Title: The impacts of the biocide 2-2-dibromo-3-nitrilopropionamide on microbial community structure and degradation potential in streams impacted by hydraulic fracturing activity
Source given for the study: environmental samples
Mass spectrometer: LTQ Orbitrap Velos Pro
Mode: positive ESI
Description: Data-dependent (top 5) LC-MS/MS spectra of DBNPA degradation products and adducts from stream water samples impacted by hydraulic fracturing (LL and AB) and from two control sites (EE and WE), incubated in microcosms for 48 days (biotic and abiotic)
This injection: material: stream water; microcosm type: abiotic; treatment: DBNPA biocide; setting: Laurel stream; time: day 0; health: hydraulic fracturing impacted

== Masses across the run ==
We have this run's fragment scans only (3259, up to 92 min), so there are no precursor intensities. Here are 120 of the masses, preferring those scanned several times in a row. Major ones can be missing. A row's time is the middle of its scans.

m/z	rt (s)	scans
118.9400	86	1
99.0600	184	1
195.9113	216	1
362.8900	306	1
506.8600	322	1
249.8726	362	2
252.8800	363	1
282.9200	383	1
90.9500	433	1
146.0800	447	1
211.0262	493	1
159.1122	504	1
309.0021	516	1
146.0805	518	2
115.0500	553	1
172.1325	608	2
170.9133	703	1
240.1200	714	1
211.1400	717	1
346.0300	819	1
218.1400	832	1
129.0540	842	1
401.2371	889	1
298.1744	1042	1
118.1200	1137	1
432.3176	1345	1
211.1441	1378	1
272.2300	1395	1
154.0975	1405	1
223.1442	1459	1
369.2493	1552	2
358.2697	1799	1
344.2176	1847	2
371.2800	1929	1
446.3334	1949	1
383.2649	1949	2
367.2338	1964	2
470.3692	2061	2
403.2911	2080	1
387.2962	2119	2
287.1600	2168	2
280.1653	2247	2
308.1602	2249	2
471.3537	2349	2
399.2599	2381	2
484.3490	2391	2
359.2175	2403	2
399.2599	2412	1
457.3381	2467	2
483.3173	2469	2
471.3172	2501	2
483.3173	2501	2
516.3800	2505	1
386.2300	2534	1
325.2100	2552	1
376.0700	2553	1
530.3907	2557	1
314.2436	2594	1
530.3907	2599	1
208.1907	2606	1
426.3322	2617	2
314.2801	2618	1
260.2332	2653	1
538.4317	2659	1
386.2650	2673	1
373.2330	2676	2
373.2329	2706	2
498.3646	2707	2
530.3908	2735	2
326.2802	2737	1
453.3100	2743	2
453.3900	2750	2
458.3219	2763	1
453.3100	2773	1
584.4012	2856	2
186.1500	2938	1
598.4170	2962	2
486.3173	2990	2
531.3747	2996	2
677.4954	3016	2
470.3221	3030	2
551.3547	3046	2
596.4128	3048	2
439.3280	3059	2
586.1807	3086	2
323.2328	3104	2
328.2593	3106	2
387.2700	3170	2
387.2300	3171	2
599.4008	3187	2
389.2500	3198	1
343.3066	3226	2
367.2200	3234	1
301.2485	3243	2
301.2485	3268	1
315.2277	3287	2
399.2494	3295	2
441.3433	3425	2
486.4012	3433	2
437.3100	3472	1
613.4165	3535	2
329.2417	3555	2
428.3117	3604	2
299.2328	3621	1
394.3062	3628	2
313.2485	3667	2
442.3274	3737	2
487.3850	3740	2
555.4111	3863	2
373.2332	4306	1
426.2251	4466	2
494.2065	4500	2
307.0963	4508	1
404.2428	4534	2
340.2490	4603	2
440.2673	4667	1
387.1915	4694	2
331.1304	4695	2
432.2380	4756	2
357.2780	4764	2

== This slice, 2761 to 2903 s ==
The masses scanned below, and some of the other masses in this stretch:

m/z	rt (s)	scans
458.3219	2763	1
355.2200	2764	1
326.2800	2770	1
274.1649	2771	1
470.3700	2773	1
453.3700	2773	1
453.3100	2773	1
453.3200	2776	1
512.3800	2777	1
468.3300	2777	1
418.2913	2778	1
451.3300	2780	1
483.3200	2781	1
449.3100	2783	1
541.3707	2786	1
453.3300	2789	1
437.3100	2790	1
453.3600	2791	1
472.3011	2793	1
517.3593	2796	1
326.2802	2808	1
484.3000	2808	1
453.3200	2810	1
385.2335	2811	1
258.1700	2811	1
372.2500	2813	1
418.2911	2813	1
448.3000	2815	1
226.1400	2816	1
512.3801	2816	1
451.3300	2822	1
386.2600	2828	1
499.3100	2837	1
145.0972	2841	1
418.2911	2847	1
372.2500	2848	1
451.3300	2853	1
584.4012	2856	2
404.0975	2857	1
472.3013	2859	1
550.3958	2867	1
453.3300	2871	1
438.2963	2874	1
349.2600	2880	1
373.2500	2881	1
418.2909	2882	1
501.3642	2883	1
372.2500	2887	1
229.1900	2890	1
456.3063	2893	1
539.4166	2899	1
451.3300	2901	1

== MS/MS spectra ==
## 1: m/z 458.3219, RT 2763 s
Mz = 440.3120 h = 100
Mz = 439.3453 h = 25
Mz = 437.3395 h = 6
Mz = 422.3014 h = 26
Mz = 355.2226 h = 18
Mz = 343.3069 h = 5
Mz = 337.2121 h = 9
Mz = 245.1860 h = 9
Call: C23H44N3O6+; most likely C23H43N3O6 as [M+H]+. No structure assigned.
Fragment ions: m/z 440.3120 C23H42N3O5+; m/z 422.3014 C23H40N3O4+; m/z 355.2226 C18H31N2O5+; m/z 245.1860 C12H25N2O3+

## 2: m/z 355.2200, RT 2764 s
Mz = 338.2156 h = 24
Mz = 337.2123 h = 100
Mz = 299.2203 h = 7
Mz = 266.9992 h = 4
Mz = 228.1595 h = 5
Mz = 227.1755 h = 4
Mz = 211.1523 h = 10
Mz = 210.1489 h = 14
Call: Best ion formula, uncertain: C18H31N2O5+.
Fragment ions: m/z 337.2123 C18H29N2O4+; m/z 299.2203 C17H31O4+; m/z 228.1595 C12H22NO3+; m/z 227.1755 C12H23N2O2+; m/z 210.1489 C12H20NO2+

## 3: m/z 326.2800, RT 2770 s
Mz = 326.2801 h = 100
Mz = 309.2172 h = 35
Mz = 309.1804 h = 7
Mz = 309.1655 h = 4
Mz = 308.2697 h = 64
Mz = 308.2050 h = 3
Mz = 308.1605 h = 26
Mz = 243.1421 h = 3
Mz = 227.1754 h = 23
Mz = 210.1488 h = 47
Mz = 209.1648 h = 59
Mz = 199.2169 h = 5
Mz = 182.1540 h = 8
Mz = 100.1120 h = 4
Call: Composition C18H36N3O2+; not identified further.
Fragment ions: m/z 326.2801 precursor; m/z 308.2697 C18H34N3O+; m/z 227.1754 C12H23N2O2+; m/z 210.1488 C12H20NO2+; m/z 209.1648 C12H21N2O+; m/z 199.2169 C12H27N2+; m/z 182.1540 C11H20NO+; m/z 100.1120 C6H14N+
Structure candidates for C18H35N3O2 [M+H]+, most likely first: 0.14 O=C1CCCCC(=O)NCCCCCCNCCCCCCN1 (in silico); 0.86 something else

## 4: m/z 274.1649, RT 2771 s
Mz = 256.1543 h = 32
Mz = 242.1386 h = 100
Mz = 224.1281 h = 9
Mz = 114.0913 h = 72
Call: C13H24NO5+; most likely C13H23NO5 as [M+H]+. No structure assigned.
Fragment ions: m/z 256.1543 C13H22NO4+; m/z 242.1386 C12H20NO4+; m/z 224.1281 C12H18NO3+; m/z 114.0913 C6H12NO+
Structure candidates for C13H23NO5 [M+H]+, most likely first: 0.11 O=C(O)CCCCCNC(=O)CCCCCC(=O)O (in silico); 0.10 6-[(6-methoxy-6-oxohexyl)amino]-6-oxohexanoic acid, COC(=O)CCCCCNC(=O)CCCCC(=O)O; 0.79 something else

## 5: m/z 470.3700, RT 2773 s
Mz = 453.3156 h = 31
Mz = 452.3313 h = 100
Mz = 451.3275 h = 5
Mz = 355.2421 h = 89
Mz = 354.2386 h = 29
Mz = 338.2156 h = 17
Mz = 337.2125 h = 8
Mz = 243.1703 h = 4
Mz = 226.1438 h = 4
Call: Best ion formula, uncertain: C24H48N5O4+. The call may need more than this one scan. Some main peaks are unassigned, so the spectrum may be mixed.

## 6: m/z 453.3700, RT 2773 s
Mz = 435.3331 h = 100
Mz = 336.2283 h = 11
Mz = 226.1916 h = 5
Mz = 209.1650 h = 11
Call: Formula candidates: C26H49N2O4+ 0.17. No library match.

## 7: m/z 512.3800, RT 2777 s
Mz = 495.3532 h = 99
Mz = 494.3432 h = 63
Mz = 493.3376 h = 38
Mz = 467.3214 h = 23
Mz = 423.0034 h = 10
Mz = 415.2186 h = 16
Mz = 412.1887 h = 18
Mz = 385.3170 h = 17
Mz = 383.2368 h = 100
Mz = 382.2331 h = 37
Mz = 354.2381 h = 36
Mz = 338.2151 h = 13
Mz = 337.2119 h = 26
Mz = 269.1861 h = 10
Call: Best ion formula, uncertain: C26H50N5O5+.
Fragment ions: m/z 495.3532 C26H47N4O5+; m/z 494.3432 C26H46N4O5+•; m/z 467.3214 C24H43N4O5+; m/z 385.3170 C20H41N4O3+; m/z 382.2331 C19H32N3O5+; m/z 354.2381 C18H32N3O4+; m/z 337.2119 C18H29N2O4+; m/z 269.1861 C14H25N2O3+

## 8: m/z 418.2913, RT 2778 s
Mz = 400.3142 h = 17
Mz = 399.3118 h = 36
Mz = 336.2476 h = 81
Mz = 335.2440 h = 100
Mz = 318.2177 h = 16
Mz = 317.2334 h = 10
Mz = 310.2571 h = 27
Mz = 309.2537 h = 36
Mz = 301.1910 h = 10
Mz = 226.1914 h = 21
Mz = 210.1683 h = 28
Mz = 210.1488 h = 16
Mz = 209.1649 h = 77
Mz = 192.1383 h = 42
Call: Formula candidates: C20H40N3O6+ 0.10. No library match.

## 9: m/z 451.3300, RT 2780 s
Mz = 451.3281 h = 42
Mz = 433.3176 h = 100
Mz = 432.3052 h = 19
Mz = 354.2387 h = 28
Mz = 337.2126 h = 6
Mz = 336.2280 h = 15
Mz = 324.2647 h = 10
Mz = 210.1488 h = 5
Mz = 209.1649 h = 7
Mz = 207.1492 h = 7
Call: Best ion formula, uncertain: C24H43N4O4+.
Fragment ions: m/z 451.3281 precursor; m/z 433.3176 C24H41N4O3+; m/z 354.2387 C18H32N3O4+; m/z 337.2126 C18H29N2O4+; m/z 336.2280 C18H30N3O3+; m/z 324.2647 C18H34N3O2+; m/z 210.1488 C12H20NO2+; m/z 209.1649 C12H21N2O+; m/z 207.1492 C12H19N2O+
Structure candidates for C24H42N4O4 [M+H]+, most likely first: 0.12 O=C1CCCCC(=O)NCCCCCCNC(=O)CCCCC(=O)NCCCCC=CN1 (in silico); 0.88 something else

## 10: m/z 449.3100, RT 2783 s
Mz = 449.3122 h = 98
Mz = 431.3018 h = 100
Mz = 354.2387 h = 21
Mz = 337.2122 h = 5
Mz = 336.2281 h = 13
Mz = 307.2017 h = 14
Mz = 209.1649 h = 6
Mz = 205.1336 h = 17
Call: Best ion formula, uncertain: C24H41N4O4+.
Fragment ions: m/z 449.3122 precursor; m/z 431.3018 C24H39N4O3+; m/z 354.2387 C18H32N3O4+; m/z 337.2122 C18H29N2O4+; m/z 336.2281 C18H30N3O3+; m/z 307.2017 C17H27N2O3+; m/z 209.1649 C12H21N2O+; m/z 205.1336 C12H17N2O+

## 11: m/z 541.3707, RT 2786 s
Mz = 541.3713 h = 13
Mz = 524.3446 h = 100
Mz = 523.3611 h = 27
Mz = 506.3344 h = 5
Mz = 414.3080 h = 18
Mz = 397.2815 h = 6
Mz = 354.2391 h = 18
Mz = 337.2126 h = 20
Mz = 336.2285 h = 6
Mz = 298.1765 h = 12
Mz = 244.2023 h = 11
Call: Neutral losses: NH3 to 524.3446, H2O to 523.3611. No confident formula. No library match.

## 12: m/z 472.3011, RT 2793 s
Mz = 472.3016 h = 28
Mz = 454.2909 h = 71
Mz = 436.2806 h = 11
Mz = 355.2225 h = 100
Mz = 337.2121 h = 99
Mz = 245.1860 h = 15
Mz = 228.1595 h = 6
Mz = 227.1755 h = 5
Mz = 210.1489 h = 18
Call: Neutral losses: H2O to 454.2909, 2 H2O to 436.2806. Formula candidates: C23H42N3O7+ 0.63. The first would be C23H41N3O7 as [M+H]+. Under C23H42N3O7+: assigned product ions: 454.2909 C23H40N3O6+, 436.2806 C23H38N3O5+, 355.2225 C18H31N2O5+, 337.2121 C18H29N2O4+, 245.1860 C12H25N2O3+, 228.1595 C12H22NO3+, 227.1755 C12H23N2O2+, 210.1489 C12H20NO2+. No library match.

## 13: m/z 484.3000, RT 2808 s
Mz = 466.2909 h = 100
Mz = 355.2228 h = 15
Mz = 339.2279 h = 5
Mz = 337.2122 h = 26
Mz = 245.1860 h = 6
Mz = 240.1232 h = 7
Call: Best ion formula, uncertain: C24H42N3O7+.
Fragment ions: m/z 466.2909 C24H40N3O6+; m/z 355.2228 C18H31N2O5+; m/z 339.2279 C18H31N2O4+; m/z 337.2122 C18H29N2O4+; m/z 245.1860 C12H25N2O3+; m/z 240.1232 C12H18NO4+

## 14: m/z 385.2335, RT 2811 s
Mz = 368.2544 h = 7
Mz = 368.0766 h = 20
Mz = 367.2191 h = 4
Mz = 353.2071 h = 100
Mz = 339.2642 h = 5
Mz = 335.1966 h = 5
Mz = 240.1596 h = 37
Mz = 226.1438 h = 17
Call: C19H33N2O6+; most likely C19H32N2O6 as [M+H]+. No structure assigned.
Fragment ions: m/z 353.2071 C18H29N2O5+; m/z 335.1966 C18H27N2O4+; m/z 240.1596 C13H22NO3+; m/z 226.1438 C12H20NO3+

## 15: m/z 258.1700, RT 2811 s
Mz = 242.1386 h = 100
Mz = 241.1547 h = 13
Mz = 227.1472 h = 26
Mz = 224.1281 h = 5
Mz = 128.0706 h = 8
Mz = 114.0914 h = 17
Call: Best ion formula, uncertain: C13H24NO4+. The call may need more than this one scan.
Fragment ions: m/z 242.1386 C12H20NO4+; m/z 224.1281 C12H18NO3+; m/z 128.0706 C6H10NO2+; m/z 114.0914 C6H12NO+

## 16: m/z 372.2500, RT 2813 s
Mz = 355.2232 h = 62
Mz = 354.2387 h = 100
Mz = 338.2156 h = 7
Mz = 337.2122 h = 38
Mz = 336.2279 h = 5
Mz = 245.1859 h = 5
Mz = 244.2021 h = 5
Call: C18H34N3O5+; most likely C18H33N3O5 as [M+H]+. No structure assigned.
Fragment ions: m/z 355.2232 C18H31N2O5+; m/z 354.2387 C18H32N3O4+; m/z 337.2122 C18H29N2O4+; m/z 336.2279 C18H30N3O3+; m/z 245.1859 C12H25N2O3+; m/z 244.2021 C12H26N3O2+

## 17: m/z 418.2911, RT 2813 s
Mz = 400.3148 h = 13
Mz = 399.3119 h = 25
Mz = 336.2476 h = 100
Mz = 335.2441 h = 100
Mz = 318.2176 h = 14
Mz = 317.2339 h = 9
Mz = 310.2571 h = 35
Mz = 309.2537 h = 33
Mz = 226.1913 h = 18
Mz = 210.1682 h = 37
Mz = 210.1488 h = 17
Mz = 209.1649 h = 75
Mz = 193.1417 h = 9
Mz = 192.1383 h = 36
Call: Formula candidates: C20H40N3O6+ 0.09. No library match.

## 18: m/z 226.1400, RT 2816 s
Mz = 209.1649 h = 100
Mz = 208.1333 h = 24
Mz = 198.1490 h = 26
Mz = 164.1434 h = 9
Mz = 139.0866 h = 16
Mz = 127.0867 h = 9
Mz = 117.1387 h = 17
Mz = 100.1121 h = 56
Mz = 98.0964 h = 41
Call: Fragments with one fitting formula: 100.1121 C6H14N+, 98.0964 C6H12N+. No confident formula. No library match.

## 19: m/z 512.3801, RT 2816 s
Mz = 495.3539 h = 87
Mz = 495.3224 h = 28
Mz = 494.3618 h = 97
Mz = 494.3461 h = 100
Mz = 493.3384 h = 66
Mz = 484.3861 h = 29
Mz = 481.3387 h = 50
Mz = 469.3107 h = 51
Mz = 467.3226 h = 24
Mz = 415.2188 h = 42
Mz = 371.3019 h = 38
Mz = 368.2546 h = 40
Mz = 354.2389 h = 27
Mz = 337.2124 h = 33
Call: Best ion formula, uncertain: C26H50N5O5+.
Fragment ions: m/z 495.3539 C26H47N4O5+; m/z 494.3461 C26H46N4O5+•; m/z 484.3861 C25H50N5O4+; m/z 481.3387 C25H45N4O5+; m/z 467.3226 C24H43N4O5+; m/z 371.3019 C19H39N4O3+; m/z 368.2546 C19H34N3O4+; m/z 354.2389 C18H32N3O4+; m/z 337.2124 C18H29N2O4+

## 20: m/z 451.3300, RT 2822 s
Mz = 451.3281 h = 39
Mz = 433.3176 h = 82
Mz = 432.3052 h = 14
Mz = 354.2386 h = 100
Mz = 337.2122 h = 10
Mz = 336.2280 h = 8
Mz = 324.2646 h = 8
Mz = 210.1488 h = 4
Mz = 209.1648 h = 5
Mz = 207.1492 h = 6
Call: Best ion formula, uncertain: C24H43N4O4+.
Fragment ions: m/z 451.3281 precursor; m/z 433.3176 C24H41N4O3+; m/z 354.2386 C18H32N3O4+; m/z 337.2122 C18H29N2O4+; m/z 336.2280 C18H30N3O3+; m/z 324.2646 C18H34N3O2+; m/z 210.1488 C12H20NO2+; m/z 209.1648 C12H21N2O+; m/z 207.1492 C12H19N2O+
Structure candidates for C24H42N4O4 [M+H]+, most likely first: 0.12 O=C1CCCCC(=O)NCCCCCCNC(=O)CCCCC(=O)NCCCCC=CN1 (in silico); 0.88 something else

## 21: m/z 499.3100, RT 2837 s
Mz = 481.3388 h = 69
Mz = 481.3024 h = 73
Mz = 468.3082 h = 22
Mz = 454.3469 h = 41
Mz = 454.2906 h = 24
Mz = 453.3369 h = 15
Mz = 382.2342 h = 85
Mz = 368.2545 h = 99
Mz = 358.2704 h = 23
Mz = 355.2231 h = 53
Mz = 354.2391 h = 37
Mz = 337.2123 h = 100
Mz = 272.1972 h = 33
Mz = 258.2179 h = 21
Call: Neutral losses: H2O to 481.3024, CH3NO to 454.2906. Formula candidates: C24H43N4O7+ 0.14. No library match.

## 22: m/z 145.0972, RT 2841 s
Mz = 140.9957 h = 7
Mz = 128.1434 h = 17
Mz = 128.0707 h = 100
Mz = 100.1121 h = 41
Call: [M+H]+ of C6H12N2O2; best candidate, uncertain: Adipamide, NC(=O)CCCCC(N)=O.
Fragment ions: m/z 128.0707 C6H10NO2+
Structure candidates for C6H12N2O2 [M+H]+, most likely first: 0.65 Adipamide, NC(=O)CCCCC(N)=O; 0.35 something else

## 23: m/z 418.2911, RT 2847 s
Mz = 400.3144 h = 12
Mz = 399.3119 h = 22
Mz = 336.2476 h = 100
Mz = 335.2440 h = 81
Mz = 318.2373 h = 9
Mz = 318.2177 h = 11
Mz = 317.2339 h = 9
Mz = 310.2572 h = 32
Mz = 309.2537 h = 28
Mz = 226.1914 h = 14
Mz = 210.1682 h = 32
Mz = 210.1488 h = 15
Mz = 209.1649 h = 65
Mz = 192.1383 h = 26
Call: Formula candidates: C20H40N3O6+ 0.11. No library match.

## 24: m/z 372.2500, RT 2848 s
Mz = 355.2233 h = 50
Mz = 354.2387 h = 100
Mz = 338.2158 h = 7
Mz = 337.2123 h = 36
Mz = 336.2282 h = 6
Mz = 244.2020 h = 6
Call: C18H34N3O5+; most likely C18H33N3O5 as [M+H]+. No structure assigned.
Fragment ions: m/z 355.2233 C18H31N2O5+; m/z 354.2387 C18H32N3O4+; m/z 337.2123 C18H29N2O4+; m/z 336.2282 C18H30N3O3+; m/z 244.2020 C12H26N3O2+

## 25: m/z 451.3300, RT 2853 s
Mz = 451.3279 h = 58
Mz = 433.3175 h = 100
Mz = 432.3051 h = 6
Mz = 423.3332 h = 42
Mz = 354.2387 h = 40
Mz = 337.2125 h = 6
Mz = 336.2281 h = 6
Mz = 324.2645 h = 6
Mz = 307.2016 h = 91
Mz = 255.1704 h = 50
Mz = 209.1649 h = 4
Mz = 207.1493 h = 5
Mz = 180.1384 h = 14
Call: Formula candidates: C24H43N4O4+ 0.45. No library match.

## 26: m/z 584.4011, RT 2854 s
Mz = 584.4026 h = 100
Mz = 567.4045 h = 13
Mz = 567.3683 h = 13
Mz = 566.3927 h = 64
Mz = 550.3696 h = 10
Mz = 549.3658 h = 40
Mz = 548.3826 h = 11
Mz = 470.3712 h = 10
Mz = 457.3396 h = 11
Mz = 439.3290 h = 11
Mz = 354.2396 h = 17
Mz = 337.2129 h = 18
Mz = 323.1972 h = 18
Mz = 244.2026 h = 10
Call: C29H54N5O7+; most likely C29H53N5O7 as [M+H]+. No structure assigned.
Fragment ions: m/z 584.4026 precursor; m/z 566.3927 C29H52N5O6+; m/z 549.3658 C29H49N4O6+; m/z 548.3826 C29H50N5O5+; m/z 470.3712 C24H48N5O4+; m/z 354.2396 C18H32N3O4+; m/z 337.2129 C18H29N2O4+; m/z 323.1972 C17H27N2O4+; m/z 244.2026 C12H26N3O2+

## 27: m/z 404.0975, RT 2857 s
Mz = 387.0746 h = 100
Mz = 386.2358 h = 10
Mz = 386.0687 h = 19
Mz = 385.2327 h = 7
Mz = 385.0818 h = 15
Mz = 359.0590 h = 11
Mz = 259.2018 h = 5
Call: Formula candidates: C20H22NO4S2+ 0.15; C19H19ClN3O5+ 0.13. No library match.

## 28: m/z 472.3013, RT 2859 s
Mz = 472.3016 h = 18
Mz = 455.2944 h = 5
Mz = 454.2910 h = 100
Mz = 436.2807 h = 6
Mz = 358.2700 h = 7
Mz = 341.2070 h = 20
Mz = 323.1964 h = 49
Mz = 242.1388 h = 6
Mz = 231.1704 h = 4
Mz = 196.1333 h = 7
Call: Neutral losses: H2O to 454.2910. Formula candidates: C23H42N3O7+ 0.62. The first would be C23H41N3O7 as [M+H]+. Under C23H42N3O7+: fragment formulas: 454.2910 C23H40N3O6+, 436.2807 C23H38N3O5+, 358.2700 C18H36N3O4+, 341.2070 C17H29N2O5+, 323.1964 C17H27N2O4+, 242.1388 C12H20NO4+, 231.1704 C11H23N2O3+, 196.1333 C11H18NO2+. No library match.

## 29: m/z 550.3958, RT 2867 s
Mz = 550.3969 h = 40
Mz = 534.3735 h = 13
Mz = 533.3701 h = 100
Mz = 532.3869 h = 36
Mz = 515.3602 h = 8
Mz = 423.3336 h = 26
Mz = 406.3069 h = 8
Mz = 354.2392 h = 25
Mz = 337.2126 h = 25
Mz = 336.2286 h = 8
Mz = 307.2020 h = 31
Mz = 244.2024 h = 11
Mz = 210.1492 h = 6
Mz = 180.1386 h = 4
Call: C29H52N5O5+; most likely C29H51N5O5 as [M+H]+. No structure assigned.
Fragment ions: m/z 550.3969 precursor; m/z 533.3701 C29H49N4O5+; m/z 532.3869 C29H50N5O4+; m/z 515.3602 C29H47N4O4+; m/z 423.3336 C23H43N4O3+; m/z 406.3069 C23H40N3O3+; m/z 354.2392 C18H32N3O4+; m/z 337.2126 C18H29N2O4+; m/z 336.2286 C18H30N3O3+; m/z 307.2020 C17H27N2O3+; m/z 244.2024 C12H26N3O2+; m/z 210.1492 C12H20NO2+; m/z 180.1386 C11H18NO+

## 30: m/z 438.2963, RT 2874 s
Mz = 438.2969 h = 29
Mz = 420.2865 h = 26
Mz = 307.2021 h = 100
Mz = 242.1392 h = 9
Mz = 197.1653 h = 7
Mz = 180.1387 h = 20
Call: Best ion formula, uncertain: C23H40N3O5+.
Fragment ions: m/z 438.2969 precursor; m/z 420.2865 C23H38N3O4+; m/z 307.2021 C17H27N2O3+; m/z 242.1392 C12H20NO4+; m/z 197.1653 C11H21N2O+; m/z 180.1387 C11H18NO+

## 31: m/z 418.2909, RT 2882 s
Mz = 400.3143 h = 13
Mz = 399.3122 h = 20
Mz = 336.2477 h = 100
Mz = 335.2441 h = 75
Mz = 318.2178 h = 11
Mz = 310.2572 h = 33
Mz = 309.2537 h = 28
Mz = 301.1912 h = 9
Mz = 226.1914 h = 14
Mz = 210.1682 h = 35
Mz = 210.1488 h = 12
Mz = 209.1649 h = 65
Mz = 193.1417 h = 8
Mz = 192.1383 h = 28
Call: Formula candidates: C20H40N3O6+ 0.09. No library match.

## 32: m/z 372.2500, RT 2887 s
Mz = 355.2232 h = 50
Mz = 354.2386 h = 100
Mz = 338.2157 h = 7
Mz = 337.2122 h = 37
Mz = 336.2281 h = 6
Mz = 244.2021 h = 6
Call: C18H34N3O5+; most likely C18H33N3O5 as [M+H]+. No structure assigned.
Fragment ions: m/z 355.2232 C18H31N2O5+; m/z 354.2386 C18H32N3O4+; m/z 337.2122 C18H29N2O4+; m/z 336.2281 C18H30N3O3+; m/z 244.2021 C12H26N3O2+

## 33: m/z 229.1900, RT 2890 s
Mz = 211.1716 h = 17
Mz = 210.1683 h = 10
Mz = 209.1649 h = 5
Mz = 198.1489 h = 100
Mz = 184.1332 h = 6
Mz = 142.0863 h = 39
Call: Best ion formula, uncertain: C12H25N2O2+.
Fragment ions: m/z 198.1489 C11H20NO2+; m/z 184.1332 C10H18NO2+; m/z 142.0863 C7H12NO2+

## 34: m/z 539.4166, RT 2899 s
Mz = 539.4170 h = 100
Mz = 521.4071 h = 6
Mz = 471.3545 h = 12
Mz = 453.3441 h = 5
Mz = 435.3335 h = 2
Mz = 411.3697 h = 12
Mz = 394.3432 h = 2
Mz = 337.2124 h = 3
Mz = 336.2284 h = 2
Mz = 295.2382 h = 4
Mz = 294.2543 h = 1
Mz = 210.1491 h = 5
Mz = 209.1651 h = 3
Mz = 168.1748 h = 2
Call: C29H55N4O5+; most likely C29H54N4O5 as [M+H]+. No structure assigned.
Fragment ions: m/z 539.4170 precursor; m/z 521.4071 C29H53N4O4+; m/z 471.3545 C24H47N4O5+; m/z 453.3441 C24H45N4O4+; m/z 435.3335 C24H43N4O3+; m/z 411.3697 C23H47N4O2+; m/z 394.3432 C23H44N3O2+; m/z 337.2124 C18H29N2O4+; m/z 336.2284 C18H30N3O3+; m/z 295.2382 C17H31N2O2+; m/z 294.2543 C17H32N3O+; m/z 210.1491 C12H20NO2+; m/z 209.1651 C12H21N2O+; m/z 168.1748 C11H22N+

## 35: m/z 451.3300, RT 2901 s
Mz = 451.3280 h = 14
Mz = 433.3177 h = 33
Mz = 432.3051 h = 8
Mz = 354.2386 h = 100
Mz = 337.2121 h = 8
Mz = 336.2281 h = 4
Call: Best ion formula, uncertain: C24H43N4O4+.
Fragment ions: m/z 451.3280 precursor; m/z 433.3177 C24H41N4O3+; m/z 354.2386 C18H32N3O4+; m/z 337.2121 C18H29N2O4+; m/z 336.2281 C18H30N3O3+
Structure candidates for C24H42N4O4 [M+H]+, most likely first: 0.12 O=C1CCCCC(=O)NCCCCCCNC(=O)CCCCC(=O)NCCCCC=CN1 (in silico); 0.88 something else

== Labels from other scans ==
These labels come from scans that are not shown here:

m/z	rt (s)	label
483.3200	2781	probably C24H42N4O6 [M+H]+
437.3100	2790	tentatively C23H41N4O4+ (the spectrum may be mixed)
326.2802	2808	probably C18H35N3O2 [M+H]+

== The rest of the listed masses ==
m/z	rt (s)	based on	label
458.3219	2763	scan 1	probably C23H43N3O6 [M+H]+
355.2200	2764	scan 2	tentatively C18H31N2O5+
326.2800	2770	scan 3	C18H36N3O2+
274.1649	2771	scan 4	probably C13H23NO5 [M+H]+
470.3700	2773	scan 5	tentatively C24H48N5O4+ (the spectrum may be mixed)
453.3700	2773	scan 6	unknown
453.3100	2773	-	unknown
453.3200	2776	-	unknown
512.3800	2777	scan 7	tentatively C26H50N5O5+
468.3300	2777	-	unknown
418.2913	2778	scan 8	unknown
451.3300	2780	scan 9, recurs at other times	tentatively C24H43N4O4+ (perhaps background, or a peak's tail)
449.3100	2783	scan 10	tentatively C24H41N4O4+
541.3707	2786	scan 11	unknown
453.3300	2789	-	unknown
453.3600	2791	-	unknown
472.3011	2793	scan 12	unknown
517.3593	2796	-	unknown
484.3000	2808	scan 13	tentatively C24H42N3O7+
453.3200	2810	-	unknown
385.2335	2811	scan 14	probably C19H32N2O6 [M+H]+
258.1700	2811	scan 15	tentatively C13H24NO4+
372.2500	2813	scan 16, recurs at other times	probably C18H33N3O5 [M+H]+ (perhaps background, or a peak's tail)
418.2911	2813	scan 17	unknown
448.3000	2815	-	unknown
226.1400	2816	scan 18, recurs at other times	unknown (perhaps background, or a peak's tail)
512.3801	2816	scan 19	tentatively C26H50N5O5+
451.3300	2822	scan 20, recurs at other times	tentatively C24H43N4O4+ (perhaps background, or a peak's tail)
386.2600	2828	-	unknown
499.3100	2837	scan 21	unknown
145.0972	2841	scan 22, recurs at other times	tentatively Adipamide, C6H12N2O2 [M+H]+ (perhaps background, or a peak's tail)
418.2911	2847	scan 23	unknown
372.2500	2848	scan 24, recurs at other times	probably C18H33N3O5 [M+H]+ (perhaps background, or a peak's tail)
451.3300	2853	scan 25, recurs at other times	unknown (perhaps background, or a peak's tail)
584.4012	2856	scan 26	probably C29H53N5O7 [M+H]+
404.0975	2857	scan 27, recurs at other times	unknown (perhaps background, or a peak's tail)
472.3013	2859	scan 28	unknown
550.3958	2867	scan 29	probably C29H51N5O5 [M+H]+
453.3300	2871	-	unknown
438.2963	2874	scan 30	tentatively C23H40N3O5+
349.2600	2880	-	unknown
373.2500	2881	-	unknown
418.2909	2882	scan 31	unknown
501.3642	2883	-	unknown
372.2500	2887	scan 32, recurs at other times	probably C18H33N3O5 [M+H]+ (perhaps background, or a peak's tail)
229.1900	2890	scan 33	tentatively C12H25N2O2+
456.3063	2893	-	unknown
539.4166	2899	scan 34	probably C29H54N4O5 [M+H]+
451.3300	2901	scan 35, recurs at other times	tentatively C24H43N4O4+ (perhaps background, or a peak's tail)